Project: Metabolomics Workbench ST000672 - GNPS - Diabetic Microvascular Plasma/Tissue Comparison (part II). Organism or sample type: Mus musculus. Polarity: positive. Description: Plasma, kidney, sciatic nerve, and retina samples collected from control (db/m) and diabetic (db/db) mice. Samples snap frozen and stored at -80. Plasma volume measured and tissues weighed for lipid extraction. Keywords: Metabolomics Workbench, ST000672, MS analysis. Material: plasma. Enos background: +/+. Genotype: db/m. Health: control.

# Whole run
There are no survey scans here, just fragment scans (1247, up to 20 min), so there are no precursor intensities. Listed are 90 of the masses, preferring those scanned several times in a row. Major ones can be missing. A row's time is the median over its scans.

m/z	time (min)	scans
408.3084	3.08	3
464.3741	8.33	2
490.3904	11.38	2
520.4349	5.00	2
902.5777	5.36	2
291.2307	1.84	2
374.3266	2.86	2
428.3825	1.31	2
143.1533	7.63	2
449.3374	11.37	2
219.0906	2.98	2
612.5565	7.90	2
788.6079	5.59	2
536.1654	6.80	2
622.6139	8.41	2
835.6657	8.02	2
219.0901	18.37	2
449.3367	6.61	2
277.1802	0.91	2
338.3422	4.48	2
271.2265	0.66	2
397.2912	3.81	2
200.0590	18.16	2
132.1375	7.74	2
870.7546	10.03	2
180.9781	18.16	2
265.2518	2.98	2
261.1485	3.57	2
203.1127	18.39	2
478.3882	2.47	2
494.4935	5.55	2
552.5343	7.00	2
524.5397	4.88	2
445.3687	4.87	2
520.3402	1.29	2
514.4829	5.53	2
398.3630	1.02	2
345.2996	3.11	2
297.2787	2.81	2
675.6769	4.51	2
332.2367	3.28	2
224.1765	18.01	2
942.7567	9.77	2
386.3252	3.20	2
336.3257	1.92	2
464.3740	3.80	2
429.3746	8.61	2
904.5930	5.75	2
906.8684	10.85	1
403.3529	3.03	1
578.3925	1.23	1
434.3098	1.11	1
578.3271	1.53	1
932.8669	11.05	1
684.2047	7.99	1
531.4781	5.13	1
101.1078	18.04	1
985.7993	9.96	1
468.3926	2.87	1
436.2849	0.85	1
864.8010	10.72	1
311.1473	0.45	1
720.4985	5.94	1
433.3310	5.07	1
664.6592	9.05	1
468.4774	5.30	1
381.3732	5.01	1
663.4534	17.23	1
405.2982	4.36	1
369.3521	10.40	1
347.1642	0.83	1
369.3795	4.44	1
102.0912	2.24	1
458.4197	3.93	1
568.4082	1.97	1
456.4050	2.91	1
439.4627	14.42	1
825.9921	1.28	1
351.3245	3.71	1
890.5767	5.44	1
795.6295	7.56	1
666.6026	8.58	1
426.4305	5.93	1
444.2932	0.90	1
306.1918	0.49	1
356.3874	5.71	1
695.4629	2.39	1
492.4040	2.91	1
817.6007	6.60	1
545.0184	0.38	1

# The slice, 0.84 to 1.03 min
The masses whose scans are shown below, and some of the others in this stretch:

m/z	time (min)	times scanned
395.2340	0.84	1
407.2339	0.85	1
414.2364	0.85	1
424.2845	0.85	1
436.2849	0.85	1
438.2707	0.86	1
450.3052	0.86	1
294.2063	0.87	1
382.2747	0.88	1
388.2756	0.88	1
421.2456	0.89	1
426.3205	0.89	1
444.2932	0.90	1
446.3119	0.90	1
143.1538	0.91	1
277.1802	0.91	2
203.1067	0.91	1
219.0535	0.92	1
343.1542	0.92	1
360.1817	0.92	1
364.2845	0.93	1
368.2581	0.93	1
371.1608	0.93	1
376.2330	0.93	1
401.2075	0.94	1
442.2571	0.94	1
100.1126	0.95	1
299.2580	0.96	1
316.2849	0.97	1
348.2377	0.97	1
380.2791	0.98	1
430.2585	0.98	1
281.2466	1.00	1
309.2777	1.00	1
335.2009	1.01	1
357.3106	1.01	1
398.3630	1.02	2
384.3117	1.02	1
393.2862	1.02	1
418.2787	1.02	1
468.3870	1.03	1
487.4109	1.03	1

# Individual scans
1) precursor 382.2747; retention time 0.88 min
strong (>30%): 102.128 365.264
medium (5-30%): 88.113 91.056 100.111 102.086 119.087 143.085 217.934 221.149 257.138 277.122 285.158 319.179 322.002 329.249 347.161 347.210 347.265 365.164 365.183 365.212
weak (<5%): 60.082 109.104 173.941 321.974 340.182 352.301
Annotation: Tentative composition C25H36NO2+. Confidence 0.84.

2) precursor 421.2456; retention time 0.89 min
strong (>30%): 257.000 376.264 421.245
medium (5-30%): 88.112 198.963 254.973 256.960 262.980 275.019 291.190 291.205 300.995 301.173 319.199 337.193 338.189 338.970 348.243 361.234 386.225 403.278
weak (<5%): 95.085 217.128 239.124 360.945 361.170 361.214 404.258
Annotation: Tentative composition C21H33N4O5+. Another ion of the same compound would help confirm this.

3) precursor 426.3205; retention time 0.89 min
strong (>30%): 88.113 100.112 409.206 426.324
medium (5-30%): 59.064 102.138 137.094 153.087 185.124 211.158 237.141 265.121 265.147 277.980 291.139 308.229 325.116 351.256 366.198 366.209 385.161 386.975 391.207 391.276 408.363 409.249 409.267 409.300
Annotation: Low-mass fragments fit 100.112 C6H14N+, 88.113 C5H14N+.

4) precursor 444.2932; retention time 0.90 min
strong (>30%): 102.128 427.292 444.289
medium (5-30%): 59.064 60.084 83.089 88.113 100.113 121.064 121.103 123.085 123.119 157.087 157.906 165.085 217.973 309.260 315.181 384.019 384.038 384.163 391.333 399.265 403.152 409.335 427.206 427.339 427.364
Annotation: Low-mass fragments fit 102.128 C6H16N+, 100.113 C6H14N+, 88.113 C5H14N+.

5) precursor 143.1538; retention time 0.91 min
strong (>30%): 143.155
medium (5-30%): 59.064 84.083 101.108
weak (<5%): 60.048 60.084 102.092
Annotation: C8H19N2+; most likely C8H18N2 as [M+H]+. No structure assigned.

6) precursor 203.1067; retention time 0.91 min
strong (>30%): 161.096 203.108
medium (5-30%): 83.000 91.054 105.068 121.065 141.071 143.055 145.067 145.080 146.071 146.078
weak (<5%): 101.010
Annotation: C13H15O2+; most likely C13H14O2 as [M+H]+. No structure assigned.

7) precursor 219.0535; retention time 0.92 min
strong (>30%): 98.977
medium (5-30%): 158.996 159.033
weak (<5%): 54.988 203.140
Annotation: Reads as metal adduct ion. Confidence 0.60.

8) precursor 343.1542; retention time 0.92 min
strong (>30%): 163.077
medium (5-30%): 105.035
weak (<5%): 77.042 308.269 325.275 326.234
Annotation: [M+H]+ of C20H22O5; best candidate, uncertain: Di(propylene glycol) dibenzoate, CC(COCC(C)OC(=O)c1ccccc1)OC(=O)c1ccccc1. Confidence 0.69. Class: Benzene and substituted derivatives.
Structure candidates for C20H22O5 [M+H]+, most likely first:
- Di(propylene glycol) dibenzoate, CC(COCC(C)OC(=O)c1ccccc1)OC(=O)c1ccccc1, p=0.69
- 2-(2-benzoyloxypropoxy)propyl benzoate, CC(COC(=O)c1ccccc1)OCC(C)OC(=O)c1ccccc1, p=0.09
- 3-(3-benzoyloxypropoxy)propyl benzoate, O=C(OCCCOCCCOC(=O)c1ccccc1)c1ccccc1, p=0.08
- 2-(1-benzoyloxypropan-2-yloxy)propyl benzoate, CC(COC(=O)c1ccccc1)OC(C)COC(=O)c1ccccc1, p=0.08
- something else, p=0.06

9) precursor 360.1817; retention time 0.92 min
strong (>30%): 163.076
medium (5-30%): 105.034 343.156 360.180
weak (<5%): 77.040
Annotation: Comes out with scan 8, and together they fit one molecule, C20H22O5, as [M+H]+ there and [M+NH4]+ here. [M+NH4]+ of C20H22O5; a weak lead is Di(propylene glycol) dibenzoate, CC(COCC(C)OC(=O)c1ccccc1)OC(=O)c1ccccc1 or something close to it. Confidence 0.58.
Structure candidates for C20H22O5 [M+NH4]+, most likely first:
- Di(propylene glycol) dibenzoate, CC(COCC(C)OC(=O)c1ccccc1)OC(=O)c1ccccc1, p=0.40
- 3-(3-benzoyloxypropoxy)propyl benzoate, O=C(OCCCOCCCOC(=O)c1ccccc1)c1ccccc1, p=0.08
- 2-(2-benzoyloxypropoxy)propyl benzoate, CC(COC(=O)c1ccccc1)OCC(C)OC(=O)c1ccccc1, p=0.04
- 2-(1-benzoyloxypropan-2-yloxy)propyl benzoate, CC(COC(=O)c1ccccc1)OC(C)COC(=O)c1ccccc1, p=0.03
- something else, p=0.45

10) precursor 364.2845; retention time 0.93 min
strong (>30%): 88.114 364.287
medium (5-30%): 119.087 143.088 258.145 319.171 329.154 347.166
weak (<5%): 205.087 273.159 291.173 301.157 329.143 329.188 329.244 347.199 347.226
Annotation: Tentative composition C22H38NO3+. This scan alone may not settle the call. Confidence 0.79.

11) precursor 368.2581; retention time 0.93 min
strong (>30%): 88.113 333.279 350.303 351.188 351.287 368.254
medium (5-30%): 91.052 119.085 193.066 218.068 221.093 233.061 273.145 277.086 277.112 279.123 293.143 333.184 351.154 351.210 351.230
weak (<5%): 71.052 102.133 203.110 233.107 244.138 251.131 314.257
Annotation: Tentative composition C24H34NO2+.

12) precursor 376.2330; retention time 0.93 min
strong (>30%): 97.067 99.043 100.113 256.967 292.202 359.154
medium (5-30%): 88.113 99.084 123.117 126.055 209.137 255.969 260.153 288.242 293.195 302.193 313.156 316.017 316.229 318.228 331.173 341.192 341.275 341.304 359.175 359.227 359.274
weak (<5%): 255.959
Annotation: Low-mass fragments fit 100.113 C6H14N+, 88.113 C5H14N+.

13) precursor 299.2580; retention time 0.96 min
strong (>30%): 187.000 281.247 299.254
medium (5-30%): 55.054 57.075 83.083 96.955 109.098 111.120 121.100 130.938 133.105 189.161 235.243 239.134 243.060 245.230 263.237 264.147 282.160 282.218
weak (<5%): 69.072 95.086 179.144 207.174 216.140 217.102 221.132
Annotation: Ion formula C18H35O3+; adduct and structure open. This scan alone may not settle the call.

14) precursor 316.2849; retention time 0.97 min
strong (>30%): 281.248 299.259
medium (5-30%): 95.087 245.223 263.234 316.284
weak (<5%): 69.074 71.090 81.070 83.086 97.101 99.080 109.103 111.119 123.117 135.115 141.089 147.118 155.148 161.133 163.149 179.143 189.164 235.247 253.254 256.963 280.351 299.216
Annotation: Ion formula C18H38NO3+; adduct and structure open. Confidence 1.00.

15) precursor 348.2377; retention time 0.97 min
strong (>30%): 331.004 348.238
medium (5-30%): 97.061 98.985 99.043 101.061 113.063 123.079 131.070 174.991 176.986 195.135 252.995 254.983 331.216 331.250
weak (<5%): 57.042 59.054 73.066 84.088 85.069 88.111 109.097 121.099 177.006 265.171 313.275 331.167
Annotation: Low-mass fragments fit 101.061 C5H9O2+, 73.066 C4H9O+.

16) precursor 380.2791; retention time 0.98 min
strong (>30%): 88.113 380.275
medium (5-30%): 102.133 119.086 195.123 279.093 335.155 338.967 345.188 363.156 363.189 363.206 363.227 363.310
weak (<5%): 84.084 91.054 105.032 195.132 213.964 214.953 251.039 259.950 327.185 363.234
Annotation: Low-mass fragments fit 119.086 C9H11+, 88.113 C5H14N+.

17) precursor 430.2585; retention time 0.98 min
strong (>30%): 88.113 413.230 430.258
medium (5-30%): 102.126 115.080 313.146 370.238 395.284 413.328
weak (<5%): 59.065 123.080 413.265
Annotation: Ranked ion formulas (unconfirmed): C25H36NO5+ 0.68. Low-mass fragments fit 88.113 C5H14N+.

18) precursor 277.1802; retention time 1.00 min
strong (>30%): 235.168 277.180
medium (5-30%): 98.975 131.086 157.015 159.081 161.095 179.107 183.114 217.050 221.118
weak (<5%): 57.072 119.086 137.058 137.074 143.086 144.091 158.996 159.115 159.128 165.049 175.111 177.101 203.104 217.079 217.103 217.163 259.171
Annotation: Ion formula C17H25O3+; adduct and structure open. This scan alone may not settle the call.

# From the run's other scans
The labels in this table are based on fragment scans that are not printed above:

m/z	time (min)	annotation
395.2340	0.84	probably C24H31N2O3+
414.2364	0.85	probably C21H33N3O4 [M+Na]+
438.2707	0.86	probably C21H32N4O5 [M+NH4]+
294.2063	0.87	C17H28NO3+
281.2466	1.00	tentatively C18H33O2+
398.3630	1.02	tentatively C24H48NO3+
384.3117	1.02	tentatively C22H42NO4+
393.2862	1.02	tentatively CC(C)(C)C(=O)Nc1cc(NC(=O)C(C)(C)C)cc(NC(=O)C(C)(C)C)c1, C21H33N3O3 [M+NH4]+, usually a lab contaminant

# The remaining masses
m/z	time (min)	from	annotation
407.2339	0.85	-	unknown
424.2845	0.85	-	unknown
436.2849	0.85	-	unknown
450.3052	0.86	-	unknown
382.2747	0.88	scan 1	tentatively C25H36NO2+
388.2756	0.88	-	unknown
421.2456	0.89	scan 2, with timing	probably [M+H]+ of the molecule that gives 438.2707 (C21H32N4O5)
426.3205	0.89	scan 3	unknown
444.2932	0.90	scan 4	unknown
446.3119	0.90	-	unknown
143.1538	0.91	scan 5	probably C8H18N2 [M+H]+
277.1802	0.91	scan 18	probably C17H25O3+
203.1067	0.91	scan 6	probably C13H14O2 [M+H]+
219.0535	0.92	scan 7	probably a metal adduct ion
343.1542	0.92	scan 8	tentatively Di(propylene glycol) dibenzoate, C20H22O5 [M+H]+, usually a lab contaminant
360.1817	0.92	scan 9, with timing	probably [M+NH4]+ of the molecule that gives 343.1542 (tentatively Di(propylene glycol) dibenzoate), usually a lab contaminant
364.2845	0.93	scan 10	tentatively C22H38NO3+
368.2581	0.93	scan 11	tentatively C24H34NO2+
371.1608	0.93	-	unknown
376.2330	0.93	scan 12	unknown
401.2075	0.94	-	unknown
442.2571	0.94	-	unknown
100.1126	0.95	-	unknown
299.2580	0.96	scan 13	probably C18H35O3+
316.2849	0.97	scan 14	C18H38NO3+
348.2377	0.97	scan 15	unknown
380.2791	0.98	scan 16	unknown
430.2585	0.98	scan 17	unknown
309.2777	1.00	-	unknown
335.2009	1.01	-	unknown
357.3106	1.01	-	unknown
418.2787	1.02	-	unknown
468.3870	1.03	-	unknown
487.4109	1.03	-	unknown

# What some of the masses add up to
- At 0.86 min, 2 masses probably come from one molecule, C21H32N4O5: 438.2707 [M+NH4]+ and 421.2456 [M+H]+.
- At 0.92 min, 2 masses probably come from one molecule, tentatively Di(propylene glycol) dibenzoate (C20H22O5), usually a lab contaminant: 343.1542 [M+H]+ and 360.1817 [M+NH4]+.